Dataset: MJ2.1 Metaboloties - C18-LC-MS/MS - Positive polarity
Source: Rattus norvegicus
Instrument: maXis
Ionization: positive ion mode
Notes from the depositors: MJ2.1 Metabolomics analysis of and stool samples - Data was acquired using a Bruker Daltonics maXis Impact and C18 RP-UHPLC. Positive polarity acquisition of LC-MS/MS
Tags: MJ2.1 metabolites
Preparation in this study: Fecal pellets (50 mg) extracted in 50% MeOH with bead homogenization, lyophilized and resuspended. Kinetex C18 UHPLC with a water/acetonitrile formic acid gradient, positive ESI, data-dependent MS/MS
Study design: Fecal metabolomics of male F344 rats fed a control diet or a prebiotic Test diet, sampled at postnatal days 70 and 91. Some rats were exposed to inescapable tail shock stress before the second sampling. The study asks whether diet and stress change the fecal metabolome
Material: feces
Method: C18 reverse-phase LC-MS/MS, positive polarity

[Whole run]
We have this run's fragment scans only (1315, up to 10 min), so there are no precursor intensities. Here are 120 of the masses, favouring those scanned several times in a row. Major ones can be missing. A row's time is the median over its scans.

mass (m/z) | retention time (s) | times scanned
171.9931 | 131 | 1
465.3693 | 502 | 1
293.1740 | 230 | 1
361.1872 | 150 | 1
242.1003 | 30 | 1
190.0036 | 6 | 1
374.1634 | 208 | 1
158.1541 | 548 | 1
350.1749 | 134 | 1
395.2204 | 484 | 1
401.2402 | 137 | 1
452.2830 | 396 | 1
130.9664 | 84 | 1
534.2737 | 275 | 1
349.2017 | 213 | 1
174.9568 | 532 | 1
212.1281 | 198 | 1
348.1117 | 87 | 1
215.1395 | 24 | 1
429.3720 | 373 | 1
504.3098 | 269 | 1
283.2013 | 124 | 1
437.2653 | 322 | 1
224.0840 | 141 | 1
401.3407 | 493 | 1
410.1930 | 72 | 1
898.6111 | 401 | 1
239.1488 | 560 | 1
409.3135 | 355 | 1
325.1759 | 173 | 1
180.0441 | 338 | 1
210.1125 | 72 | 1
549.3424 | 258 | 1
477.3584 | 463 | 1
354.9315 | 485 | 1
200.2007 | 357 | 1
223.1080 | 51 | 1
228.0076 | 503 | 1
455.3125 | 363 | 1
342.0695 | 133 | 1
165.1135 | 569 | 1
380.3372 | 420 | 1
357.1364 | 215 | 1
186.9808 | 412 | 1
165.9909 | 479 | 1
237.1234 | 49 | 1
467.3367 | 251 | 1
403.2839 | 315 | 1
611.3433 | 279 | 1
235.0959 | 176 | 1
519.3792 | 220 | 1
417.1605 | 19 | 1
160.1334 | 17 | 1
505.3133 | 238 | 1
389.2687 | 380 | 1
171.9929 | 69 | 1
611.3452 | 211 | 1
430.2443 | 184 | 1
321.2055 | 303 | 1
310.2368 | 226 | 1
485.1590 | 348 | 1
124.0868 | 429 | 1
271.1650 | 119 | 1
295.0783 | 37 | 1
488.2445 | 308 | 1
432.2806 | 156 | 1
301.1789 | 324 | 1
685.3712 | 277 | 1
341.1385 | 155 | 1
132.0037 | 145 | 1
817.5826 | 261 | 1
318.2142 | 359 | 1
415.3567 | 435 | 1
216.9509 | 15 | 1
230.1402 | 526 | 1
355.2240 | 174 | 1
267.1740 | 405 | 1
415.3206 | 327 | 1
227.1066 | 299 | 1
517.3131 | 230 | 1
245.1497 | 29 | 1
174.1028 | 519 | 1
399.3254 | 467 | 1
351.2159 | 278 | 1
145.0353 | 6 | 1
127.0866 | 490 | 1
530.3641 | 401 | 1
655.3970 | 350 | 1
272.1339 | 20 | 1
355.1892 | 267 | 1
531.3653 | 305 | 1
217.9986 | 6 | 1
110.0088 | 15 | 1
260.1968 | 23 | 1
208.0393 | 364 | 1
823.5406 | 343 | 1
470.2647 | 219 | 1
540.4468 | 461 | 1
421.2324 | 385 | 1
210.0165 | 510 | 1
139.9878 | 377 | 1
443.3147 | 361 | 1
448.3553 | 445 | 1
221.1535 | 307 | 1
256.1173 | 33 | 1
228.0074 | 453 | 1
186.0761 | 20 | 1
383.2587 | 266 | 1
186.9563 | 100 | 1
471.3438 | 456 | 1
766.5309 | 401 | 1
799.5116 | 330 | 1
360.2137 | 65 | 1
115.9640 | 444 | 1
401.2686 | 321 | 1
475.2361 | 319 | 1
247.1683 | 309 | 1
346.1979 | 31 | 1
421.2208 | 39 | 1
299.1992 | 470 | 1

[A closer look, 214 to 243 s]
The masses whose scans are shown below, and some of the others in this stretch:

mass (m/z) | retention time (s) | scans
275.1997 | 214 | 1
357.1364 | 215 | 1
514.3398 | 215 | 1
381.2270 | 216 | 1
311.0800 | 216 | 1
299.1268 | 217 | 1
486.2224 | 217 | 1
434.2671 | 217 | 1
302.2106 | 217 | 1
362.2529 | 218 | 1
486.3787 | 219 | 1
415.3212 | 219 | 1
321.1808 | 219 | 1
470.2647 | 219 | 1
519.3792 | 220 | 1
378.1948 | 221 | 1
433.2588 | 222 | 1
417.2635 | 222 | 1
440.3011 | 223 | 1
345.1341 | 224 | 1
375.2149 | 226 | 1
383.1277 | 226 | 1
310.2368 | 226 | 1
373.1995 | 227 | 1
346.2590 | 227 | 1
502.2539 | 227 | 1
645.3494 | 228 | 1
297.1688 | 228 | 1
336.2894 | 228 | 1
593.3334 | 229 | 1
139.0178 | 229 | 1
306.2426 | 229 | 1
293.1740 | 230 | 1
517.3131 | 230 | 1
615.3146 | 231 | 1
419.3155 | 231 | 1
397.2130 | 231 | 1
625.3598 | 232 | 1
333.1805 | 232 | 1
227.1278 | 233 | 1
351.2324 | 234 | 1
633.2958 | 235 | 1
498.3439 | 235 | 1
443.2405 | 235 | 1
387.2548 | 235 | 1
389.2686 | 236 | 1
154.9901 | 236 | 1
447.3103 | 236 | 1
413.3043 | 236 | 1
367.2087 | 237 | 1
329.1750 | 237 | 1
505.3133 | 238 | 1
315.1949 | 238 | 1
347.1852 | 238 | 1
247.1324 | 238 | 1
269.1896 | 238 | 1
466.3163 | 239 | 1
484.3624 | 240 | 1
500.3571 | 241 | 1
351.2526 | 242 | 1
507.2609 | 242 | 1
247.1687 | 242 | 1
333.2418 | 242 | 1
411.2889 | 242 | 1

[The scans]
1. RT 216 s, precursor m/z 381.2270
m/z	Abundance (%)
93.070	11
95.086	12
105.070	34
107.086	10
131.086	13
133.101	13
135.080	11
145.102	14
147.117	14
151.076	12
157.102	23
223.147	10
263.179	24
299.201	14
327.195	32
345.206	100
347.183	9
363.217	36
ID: Ion formula probably C21H33O6+. Estimated probability 0.78. Class: Steroids and steroid derivatives.
Assigned peaks:
- 93.070 C7H9+
- 95.086 C7H11+
- 105.070 C8H9+
- 107.086 C8H11+
- 131.086 C10H11+
- 133.101 C10H13+
- 135.080 C9H11O+
- 145.102 C11H13+
- 147.117 C11H15+
- 151.076 C9H11O2+
- 157.102 C12H13+
- 263.179 C20H23+
- 299.201 C20H27O2+
- 327.195 C21H27O3+ loss of 3 H2O
- 345.206 C21H29O4+ loss of 2 H2O
- 363.217 C21H31O5+ loss of H2O

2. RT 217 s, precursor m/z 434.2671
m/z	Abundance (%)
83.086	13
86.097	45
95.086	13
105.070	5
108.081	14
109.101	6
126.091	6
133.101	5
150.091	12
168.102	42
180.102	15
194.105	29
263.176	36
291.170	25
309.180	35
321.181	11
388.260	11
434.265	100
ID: The ion is C23H36N3O5+. Estimated probability 0.93.
Assigned peaks:
- 83.086 C6H11+
- 86.097 C5H12N+
- 95.086 C7H11+
- 105.070 C8H9+
- 108.081 C7H10N+
- 109.101 C8H13+
- 126.091 C7H12NO+
- 133.101 C10H13+
- 150.091 C9H12NO+
- 168.102 C9H14NO2+
- 180.102 C10H14NO2+
- 194.105 C10H14N2O2+•
- 263.176 C15H23N2O2+
- 291.170 C16H23N2O3+
- 309.180 C16H25N2O4+
- 321.181 C17H25N2O4+
- 388.260 C22H34N3O3+ loss of CH2O2
- 434.265 C23H36N3O5+ (precursor)

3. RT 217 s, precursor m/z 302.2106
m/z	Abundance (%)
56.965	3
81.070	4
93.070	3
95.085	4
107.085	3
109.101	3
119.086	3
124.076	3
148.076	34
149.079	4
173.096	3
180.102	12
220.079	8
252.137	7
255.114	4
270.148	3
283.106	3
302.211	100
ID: Ion formula probably C19H28NO2+. Estimated probability 0.53.
Assigned peaks:
- 81.070 C6H9+
- 93.070 C7H9+
- 95.085 C7H11+
- 107.085 C8H11+
- 109.101 C8H13+
- 119.086 C9H11+
- 124.076 C7H10NO+
- 148.076 C9H10NO+
- 173.096 C12H13O+
- 180.102 C10H14NO2+
- 302.211 C19H28NO2+ (precursor)

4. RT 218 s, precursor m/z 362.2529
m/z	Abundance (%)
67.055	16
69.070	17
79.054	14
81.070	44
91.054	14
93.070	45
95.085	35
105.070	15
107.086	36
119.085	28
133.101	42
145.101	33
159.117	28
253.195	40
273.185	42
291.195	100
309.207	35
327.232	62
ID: Ion C18H36NO6+, likely [M+NH4]+ of C18H32O6; structure open. Estimated probability 0.96.
Assigned peaks:
- 67.055 C5H7+
- 69.070 C5H9+
- 79.054 C6H7+
- 81.070 C6H9+
- 91.054 C7H7+
- 93.070 C7H9+
- 95.085 C7H11+
- 105.070 C8H9+
- 107.086 C8H11+
- 119.085 C9H11+
- 133.101 C10H13+
- 145.101 C11H13+
- 159.117 C12H15+
- 273.185 C18H25O2+
- 291.195 C18H27O3+
- 309.207 C18H29O4+ loss of 2 H2O + NH3

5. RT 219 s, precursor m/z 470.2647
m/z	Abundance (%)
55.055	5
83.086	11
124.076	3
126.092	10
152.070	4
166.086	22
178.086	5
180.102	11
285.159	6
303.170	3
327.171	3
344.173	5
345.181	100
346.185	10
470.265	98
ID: The ion is C26H36N3O5+. Possibly formed in the source. Estimated probability 0.93.
Assigned peaks:
- 55.055 C4H7+
- 83.086 C6H11+
- 126.092 C7H12NO+
- 166.086 C9H12NO2+
- 178.086 C10H12NO2+
- 180.102 C10H14NO2+
- 285.159 C17H21N2O2+
- 345.181 C19H25N2O4+
- 470.265 C26H36N3O5+ (precursor)

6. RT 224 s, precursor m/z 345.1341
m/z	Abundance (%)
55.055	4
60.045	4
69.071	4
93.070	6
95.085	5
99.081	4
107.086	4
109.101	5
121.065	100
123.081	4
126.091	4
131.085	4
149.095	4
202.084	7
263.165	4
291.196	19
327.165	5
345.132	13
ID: By mass alone: 93.070 C7H9+. Ranked ion formulas (unconfirmed): C20H17N4O2+, score 0.10. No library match.

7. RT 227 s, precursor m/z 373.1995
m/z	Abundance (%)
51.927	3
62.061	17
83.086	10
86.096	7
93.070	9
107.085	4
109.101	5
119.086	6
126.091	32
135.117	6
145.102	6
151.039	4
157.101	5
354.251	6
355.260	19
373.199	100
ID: By mass alone: 157.101 C12H13+, 145.102 C11H13+, 135.117 C10H15+, 126.091 C7H12NO+, 119.086 C9H11+, 109.101 C8H13+, 107.085 C8H11+, 93.070 C7H9+, 86.096 C5H12N+, 83.086 C6H11+, 62.061 C2H8NO+. Commonly read as 86.096 (leucine or isoleucine immonium), though other structures fit. No confident formula. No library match.

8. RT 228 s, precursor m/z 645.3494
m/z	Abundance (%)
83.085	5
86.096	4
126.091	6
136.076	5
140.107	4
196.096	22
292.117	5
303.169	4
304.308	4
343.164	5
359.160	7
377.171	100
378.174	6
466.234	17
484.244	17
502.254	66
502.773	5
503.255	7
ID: Ion C33H49N4O9+, likely [M+H]+ of C33H48N4O9; structure open. Estimated probability 0.73.
Assigned peaks:
- 83.085 C6H11+
- 86.096 C5H12N+
- 126.091 C7H12NO+
- 136.076 C8H10NO+
- 196.096 C10H14NO3+
- 292.117 C15H18NO5+
- 303.169 C17H23N2O3+
- 359.160 C19H23N2O5+
- 377.171 C19H25N2O6+
- 466.234 C26H32N3O5+
- 484.244 C26H34N3O6+
- 502.254 C26H36N3O7+

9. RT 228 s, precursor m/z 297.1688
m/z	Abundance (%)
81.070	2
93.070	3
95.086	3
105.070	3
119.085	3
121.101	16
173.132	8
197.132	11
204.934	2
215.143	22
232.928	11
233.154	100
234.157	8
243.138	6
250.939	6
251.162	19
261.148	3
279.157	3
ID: Ion formula probably C16H25O5+. Estimated probability 0.59.
Assigned peaks:
- 121.101 C9H13+
- 173.132 C13H17+
- 197.132 C15H17+
- 215.143 C15H19O+
- 233.154 C15H21O2+ loss of CH2O2 + H2O
- 243.138 C16H19O2+ loss of 3 H2O

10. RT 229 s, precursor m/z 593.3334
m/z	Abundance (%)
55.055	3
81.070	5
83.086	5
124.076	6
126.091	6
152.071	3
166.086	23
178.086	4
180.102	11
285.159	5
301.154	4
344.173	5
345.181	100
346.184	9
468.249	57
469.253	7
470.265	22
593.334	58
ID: [M+H]+ of C33H44N4O6; best candidate, uncertain: Urobilinogen, CCC1=C(C)C(Cc2[nH]c(Cc3[nH]c(CC4NC(=O)C(C)=C4CC)c(C)c3CCC(=O)O)c(CCC(=O)O)c2C)NC1=O. Estimated probability 0.54. Class: Tetrapyrroles and derivatives.
Chance of each structure for C33H44N4O6 [M+H]+:
- Urobilinogen, CCC1=C(C)C(Cc2[nH]c(Cc3[nH]c(CC4NC(=O)C(C)=C4CC)c(C)c3CCC(=O)O)c(CCC(=O)O)c2C)NC1=O 0.54
- something else 0.46
Assigned peaks:
- 81.070 C6H9+
- 83.086 C6H11+
- 124.076 C7H10NO+
- 126.091 C7H12NO+
- 166.086 C9H12NO2+
- 178.086 C10H12NO2+
- 180.102 C10H14NO2+
- 285.159 C17H21N2O2+
- 301.154 C17H21N2O3+
- 345.181 C19H25N2O4+
- 468.249 C26H34N3O5+
- 470.265 C26H36N3O5+
- 593.334 C33H45N4O6+ (precursor)

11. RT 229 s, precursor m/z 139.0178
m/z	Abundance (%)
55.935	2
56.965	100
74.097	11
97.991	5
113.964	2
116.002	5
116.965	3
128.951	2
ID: Likely inorganic or metal-containing ion. Estimated probability 0.80.

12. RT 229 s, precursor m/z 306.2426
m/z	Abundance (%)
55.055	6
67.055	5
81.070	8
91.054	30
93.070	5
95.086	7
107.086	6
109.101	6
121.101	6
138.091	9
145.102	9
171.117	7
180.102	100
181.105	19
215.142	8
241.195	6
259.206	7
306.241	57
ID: Ion C19H32NO2+, likely [M]+ of C19H32NO2; structure open. A better scan would help confirm this. Estimated probability 0.86.
Chance of each structure for C19H32NO2 [M]+:
- C[N+](C)(CCCCCCCCCC(=O)O)Cc1ccccc1 (in silico) 0.17
- something else 0.83
Assigned peaks:
- 55.055 C4H7+
- 67.055 C5H7+
- 81.070 C6H9+
- 91.054 C7H7+
- 93.070 C7H9+
- 95.086 C7H11+
- 107.086 C8H11+
- 109.101 C8H13+
- 121.101 C9H13+
- 138.091 C8H12NO+
- 145.102 C11H13+
- 180.102 C10H14NO2+
- 241.195 C18H25+
- 259.206 C18H27O+ loss of CH5NO
- 306.241 C19H32NO2+ (precursor)

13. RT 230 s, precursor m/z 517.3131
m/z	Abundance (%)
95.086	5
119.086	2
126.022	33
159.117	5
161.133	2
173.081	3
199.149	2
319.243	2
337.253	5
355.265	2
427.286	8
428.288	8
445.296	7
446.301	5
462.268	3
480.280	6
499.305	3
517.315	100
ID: Ion formula probably C28H46NaO7+. A better scan would help confirm this.

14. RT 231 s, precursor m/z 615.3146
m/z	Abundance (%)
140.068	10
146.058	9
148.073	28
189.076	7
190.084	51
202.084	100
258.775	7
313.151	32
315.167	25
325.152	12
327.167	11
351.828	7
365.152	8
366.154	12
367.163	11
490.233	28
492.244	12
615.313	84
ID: Appears at about the same time as scan 10, and together they fit one molecule, C33H44N4O6, as [M+H]+ there and [M+Na]+ here. [M+Na]+ of C33H44N4O6; best candidate, uncertain: Urobilinogen, CCC1=C(C)C(Cc2[nH]c(Cc3[nH]c(CC4NC(=O)C(C)=C4CC)c(C)c3CCC(=O)O)c(CCC(=O)O)c2C)NC1=O. Estimated probability 0.68. Class: Tetrapyrroles and derivatives.
Chance of each structure for C33H44N4O6 [M+Na]+:
- Urobilinogen, CCC1=C(C)C(Cc2[nH]c(Cc3[nH]c(CC4NC(=O)C(C)=C4CC)c(C)c3CCC(=O)O)c(CCC(=O)O)c2C)NC1=O 0.68
- CCC1=C(C)C(Cc2[nH]c(Cc3[nH]c(CC4NC(=O)C(CC)=C4C)c(C)c3CCC(=O)O)c(CCC(=O)O)c2C)NC1=O 0.08
- something else 0.24
Assigned peaks:
- 140.068 C5H11NNaO2+
- 146.058 C7H9NNaO+
- 148.073 C7H11NNaO+
- 190.084 C9H13NNaO2+
- 202.084 C10H13NNaO2+
- 365.152 C24H22NaO2+
- 492.244 C32H32N2O3+•
- 615.313 C33H44N4NaO6+ (precursor)

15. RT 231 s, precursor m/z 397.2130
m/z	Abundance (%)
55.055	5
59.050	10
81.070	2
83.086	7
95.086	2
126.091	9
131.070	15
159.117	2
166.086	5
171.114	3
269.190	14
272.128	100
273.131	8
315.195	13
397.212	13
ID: By mass alone: 83.086 C6H11+, 59.050 C3H7O+. Ranked ion formulas (unconfirmed): C23H29N2O4+, score 0.34. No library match.

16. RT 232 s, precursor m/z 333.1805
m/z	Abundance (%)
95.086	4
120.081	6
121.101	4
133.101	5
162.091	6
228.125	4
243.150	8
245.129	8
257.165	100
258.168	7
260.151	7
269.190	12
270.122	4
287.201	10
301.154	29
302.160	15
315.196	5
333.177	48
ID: Ion C18H25N2O4+, likely [M+H]+ of C18H24N2O4; structure open. Estimated probability 0.73.
Assigned peaks:
- 95.086 C7H11+
- 120.081 C8H10N+
- 121.101 C9H13+
- 133.101 C10H13+
- 162.091 C10H12NO+
- 243.150 C15H19N2O+ loss of C3H6O3
- 245.129 C14H17N2O2+ loss of C4H8O2
- 257.165 C16H21N2O+ loss of C2H4O3
- 301.154 C17H21N2O3+ loss of CH4O

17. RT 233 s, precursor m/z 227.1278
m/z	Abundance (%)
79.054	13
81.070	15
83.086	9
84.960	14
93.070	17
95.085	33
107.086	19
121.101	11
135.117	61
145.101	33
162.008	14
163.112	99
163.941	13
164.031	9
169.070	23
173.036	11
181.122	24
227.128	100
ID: Ion C12H19O4+, likely [M+H]+ of C12H18O4; structure open. Estimated probability 0.88.
Assigned peaks:
- 79.054 C6H7+
- 81.070 C6H9+
- 83.086 C6H11+
- 93.070 C7H9+
- 95.085 C7H11+
- 107.086 C8H11+
- 121.101 C9H13+
- 135.117 C10H15+ loss of C2H4O4
- 145.101 C11H13+
- 163.112 C11H15O+ loss of CH2O2 + H2O
- 181.122 C11H17O2+ loss of CH2O2
- 227.128 C12H19O4+ (precursor)

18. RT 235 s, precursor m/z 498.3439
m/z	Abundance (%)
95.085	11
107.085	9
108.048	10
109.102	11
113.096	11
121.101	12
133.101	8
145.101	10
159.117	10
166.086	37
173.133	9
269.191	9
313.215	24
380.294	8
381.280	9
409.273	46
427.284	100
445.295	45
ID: Ion formula probably C27H48NO7+. Estimated probability 0.89.
Assigned peaks:
- 95.085 C7H11+
- 107.085 C8H11+
- 109.102 C8H13+
- 113.096 C7H13O+
- 121.101 C9H13+
- 133.101 C10H13+
- 145.101 C11H13+
- 159.117 C12H15+
- 166.086 C9H12NO2+
- 173.133 C13H17+
- 269.191 C19H25O+
- 380.294 C26H38NO+
- 381.280 C26H37O2+
- 409.273 C27H37O3+
- 427.284 C27H39O4+
- 445.295 C27H41O5+ loss of 2 H2O + NH3

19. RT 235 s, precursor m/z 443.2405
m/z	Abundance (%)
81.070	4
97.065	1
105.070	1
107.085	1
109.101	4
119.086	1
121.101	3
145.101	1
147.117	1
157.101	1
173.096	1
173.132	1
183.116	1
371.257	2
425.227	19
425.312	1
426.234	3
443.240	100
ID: Ion C24H36NaO6+, likely [M+Na]+ of C24H36O6; structure open.

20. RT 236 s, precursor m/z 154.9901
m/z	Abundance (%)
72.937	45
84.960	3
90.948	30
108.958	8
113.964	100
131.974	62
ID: Likely inorganic or metal-containing ion. Estimated probability 0.80.

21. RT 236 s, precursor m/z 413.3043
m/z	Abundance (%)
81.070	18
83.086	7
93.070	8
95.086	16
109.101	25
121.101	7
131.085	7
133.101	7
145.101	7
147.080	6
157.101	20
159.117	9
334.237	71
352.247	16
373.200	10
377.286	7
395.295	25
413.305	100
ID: Ion C27H41O3+, likely [M+H]+ of C27H40O3; structure open. Estimated probability 0.75.
Chance of each structure for C27H40O3 [M+H]+:
- Calcipotriol, C=C1C(=CC=C2CCCC3(C)C2CCC3C(C)C=CC(O)C2CC2)CC(O)CC1O 0.34
- C=C1C(=CC=C2CCCC3(C)C2CCC3C(C)C=C=CC(C)(C)O)CC(O)CC1O 0.07
- CC(CO)CC1=C2CC3C4CC=C5CC(O)CCC5(C)C4CCC3(C)C2C(C)C1=O 0.07
- something else 0.52
Assigned peaks:
- 81.070 C6H9+
- 83.086 C6H11+
- 93.070 C7H9+
- 95.086 C7H11+
- 109.101 C8H13+
- 121.101 C9H13+
- 131.085 C10H11+
- 133.101 C10H13+
- 145.101 C11H13+
- 147.080 C10H11O+
- 157.101 C12H13+
- 159.117 C12H15+
- 395.295 C27H39O2+ loss of H2O
- 413.305 C27H41O3+ (precursor)

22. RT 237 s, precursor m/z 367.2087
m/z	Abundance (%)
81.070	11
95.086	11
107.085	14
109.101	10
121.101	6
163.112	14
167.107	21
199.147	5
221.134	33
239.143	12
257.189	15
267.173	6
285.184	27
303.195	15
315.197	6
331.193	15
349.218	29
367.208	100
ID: Ion formula probably C18H32NaO6+. A better scan would help confirm this. Estimated probability 0.74.
Assigned peaks:
- 81.070 C6H9+
- 95.086 C7H11+
- 107.085 C8H11+
- 109.101 C8H13+
- 121.101 C9H13+
- 163.112 C11H15O+
- 167.107 C10H15O2+
- 199.147 C15H19+
- 239.143 C17H19O+
- 367.208 C18H32NaO6+ (precursor)

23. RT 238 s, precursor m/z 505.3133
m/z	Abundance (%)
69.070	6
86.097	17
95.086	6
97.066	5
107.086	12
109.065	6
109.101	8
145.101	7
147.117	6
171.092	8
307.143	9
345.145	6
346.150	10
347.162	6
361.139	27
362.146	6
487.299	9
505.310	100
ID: By mass alone: 147.117 C11H15+, 145.101 C11H13+, 109.101 C8H13+, 107.086 C8H11+, 97.066 C6H9O+, 95.086 C7H11+, 86.097 C5H12N+, 69.070 C5H9+. Commonly read as 86.097 (leucine or isoleucine immonium), though other structures fit. No confident formula. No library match.

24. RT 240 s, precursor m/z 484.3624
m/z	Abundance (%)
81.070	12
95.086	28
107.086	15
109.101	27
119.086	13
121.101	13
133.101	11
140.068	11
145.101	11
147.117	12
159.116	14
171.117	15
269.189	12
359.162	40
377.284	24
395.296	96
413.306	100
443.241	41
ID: [M+NH4]+ of C27H46O6; probably CC(CCCC(C)C1CCC2C3C(O)CC4CC(O)C(O)CC4(C)C3CC(O)C12C)C(=O)O or a near isomer. Estimated probability 0.76. Class: Steroids and steroid derivatives.
Chance of each structure for C27H46O6 [M+NH4]+:
- CC(CCCC(C)C1CCC2C3C(O)CC4CC(O)C(O)CC4(C)C3CC(O)C12C)C(=O)O 0.23
- CC(CCCC(C)C1CCC2C3C(O)C(O)C4CC(O)CCC4(C)C3CC(O)C12C)C(=O)O 0.08
- something else 0.69
Assigned peaks:
- 81.070 C6H9+
- 95.086 C7H11+
- 107.086 C8H11+
- 109.101 C8H13+
- 119.086 C9H11+
- 121.101 C9H13+
- 133.101 C10H13+
- 145.101 C11H13+
- 147.117 C11H15+
- 159.116 C12H15+
- 171.117 C13H15+
- 395.296 C27H39O2+
- 413.306 C27H41O3+

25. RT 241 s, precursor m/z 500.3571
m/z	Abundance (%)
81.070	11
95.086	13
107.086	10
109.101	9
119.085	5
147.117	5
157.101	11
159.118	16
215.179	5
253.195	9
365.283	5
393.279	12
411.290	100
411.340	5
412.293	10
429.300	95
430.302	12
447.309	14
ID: Tentatively CC(CCC(=O)C(O)C(O)CO)C1CCC2C3C(O)CC4CC(O)CCC4(C)C3CC(O)C12C or a related isomer (C27H46O7, [M+NH4]+). Estimated probability 0.50. Class: Steroids and steroid derivatives.
Assigned peaks:
- 81.070 C6H9+
- 95.086 C7H11+
- 107.086 C8H11+
- 109.101 C8H13+
- 119.085 C9H11+
- 147.117 C11H15+
- 157.101 C12H13+
- 159.118 C12H15+
- 215.179 C16H23+
- 253.195 C19H25+
- 365.283 C26H37O+
- 411.290 C27H39O3+
- 429.300 C27H41O4+
- 447.309 C27H43O5+ loss of 2 H2O + NH3

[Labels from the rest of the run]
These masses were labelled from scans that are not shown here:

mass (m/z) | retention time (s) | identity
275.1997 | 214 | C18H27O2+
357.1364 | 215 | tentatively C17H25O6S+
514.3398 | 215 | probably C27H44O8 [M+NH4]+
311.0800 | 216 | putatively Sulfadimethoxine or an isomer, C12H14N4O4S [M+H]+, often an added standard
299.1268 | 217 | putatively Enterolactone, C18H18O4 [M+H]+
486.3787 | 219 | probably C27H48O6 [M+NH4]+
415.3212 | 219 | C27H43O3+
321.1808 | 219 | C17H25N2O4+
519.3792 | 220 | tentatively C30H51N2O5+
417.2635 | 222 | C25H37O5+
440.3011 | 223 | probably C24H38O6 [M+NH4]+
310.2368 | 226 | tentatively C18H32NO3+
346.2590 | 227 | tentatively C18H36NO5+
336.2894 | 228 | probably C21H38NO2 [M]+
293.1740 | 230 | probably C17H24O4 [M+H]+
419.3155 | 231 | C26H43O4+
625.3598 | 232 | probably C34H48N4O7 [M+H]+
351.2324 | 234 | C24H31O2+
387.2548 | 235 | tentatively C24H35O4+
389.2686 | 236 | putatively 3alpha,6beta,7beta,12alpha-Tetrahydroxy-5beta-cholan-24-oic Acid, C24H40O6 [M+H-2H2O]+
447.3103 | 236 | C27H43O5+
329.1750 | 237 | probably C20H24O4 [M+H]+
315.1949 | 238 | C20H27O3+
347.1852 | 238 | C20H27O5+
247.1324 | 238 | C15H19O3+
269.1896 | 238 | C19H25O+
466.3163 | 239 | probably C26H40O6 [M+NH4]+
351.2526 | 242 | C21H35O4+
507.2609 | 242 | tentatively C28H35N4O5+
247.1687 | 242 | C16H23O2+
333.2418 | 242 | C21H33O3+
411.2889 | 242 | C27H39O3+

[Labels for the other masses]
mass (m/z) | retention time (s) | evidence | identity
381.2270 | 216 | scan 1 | tentatively C21H33O6+
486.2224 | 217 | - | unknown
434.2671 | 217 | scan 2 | C23H36N3O5+
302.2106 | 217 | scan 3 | tentatively C19H28NO2+
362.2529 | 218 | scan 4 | probably C18H32O6 [M+NH4]+
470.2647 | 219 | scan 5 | probably C26H36N3O5+
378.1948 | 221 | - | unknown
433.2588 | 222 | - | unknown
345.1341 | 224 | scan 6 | unknown
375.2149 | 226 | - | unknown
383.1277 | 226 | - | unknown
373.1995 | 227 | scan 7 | unknown
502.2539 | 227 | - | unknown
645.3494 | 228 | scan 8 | probably C33H48N4O9 [M+H]+
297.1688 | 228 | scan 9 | tentatively C16H25O5+
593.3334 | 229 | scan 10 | tentatively Urobilinogen, C33H44N4O6 [M+H]+
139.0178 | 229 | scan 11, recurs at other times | probably an inorganic or metal-containing ion (perhaps background, or a peak's tail)
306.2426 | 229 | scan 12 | probably C19H32NO2 [M]+
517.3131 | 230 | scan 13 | tentatively C28H46NaO7+
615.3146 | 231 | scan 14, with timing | probably [M+Na]+ of the molecule that gives 593.3334 (tentatively Urobilinogen)
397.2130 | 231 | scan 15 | unknown
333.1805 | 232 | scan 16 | probably C18H24N2O4 [M+H]+
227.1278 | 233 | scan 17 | probably C12H18O4 [M+H]+
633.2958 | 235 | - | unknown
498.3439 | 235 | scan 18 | tentatively C27H48NO7+
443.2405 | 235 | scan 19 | probably C24H36O6 [M+Na]+
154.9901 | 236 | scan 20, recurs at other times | probably an inorganic or metal-containing ion (perhaps background, or a peak's tail)
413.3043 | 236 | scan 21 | probably C27H40O3 [M+H]+
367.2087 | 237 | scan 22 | tentatively C18H32NaO6+
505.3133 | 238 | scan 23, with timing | probably [M+Na]+ of the molecule that gives 500.3571 (C27H46O7)
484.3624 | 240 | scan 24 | likely CC(CCCC(C)C1CCC2C3C(O)CC4CC(O)C(O)CC4(C)C3CC(O)C12C)C(=O)O or an isomer, C27H46O6 [M+NH4]+
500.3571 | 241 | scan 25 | tentatively CC(CCC(=O)C(O)C(O)CO)C1CCC2C3C(O)CC4CC(O)CCC4(C)C3CC(O)C12C or an isomer, C27H46O7 [M+NH4]+

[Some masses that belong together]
- At 229 s, 2 masses probably come from one molecule, tentatively Urobilinogen (C33H44N4O6): 593.3334 [M+H]+ and 615.3146 [M+Na]+.
- At 241 s, 2 masses probably come from one molecule, tentatively CC(CCC(=O)C(O)C(O)CO)C1CCC2C3C(O)CC4CC(O)CCC4(C)C3CC(O)C12C or an isomer (C27H46O7): 500.3571 [M+NH4]+ and 505.3133 [M+Na]+.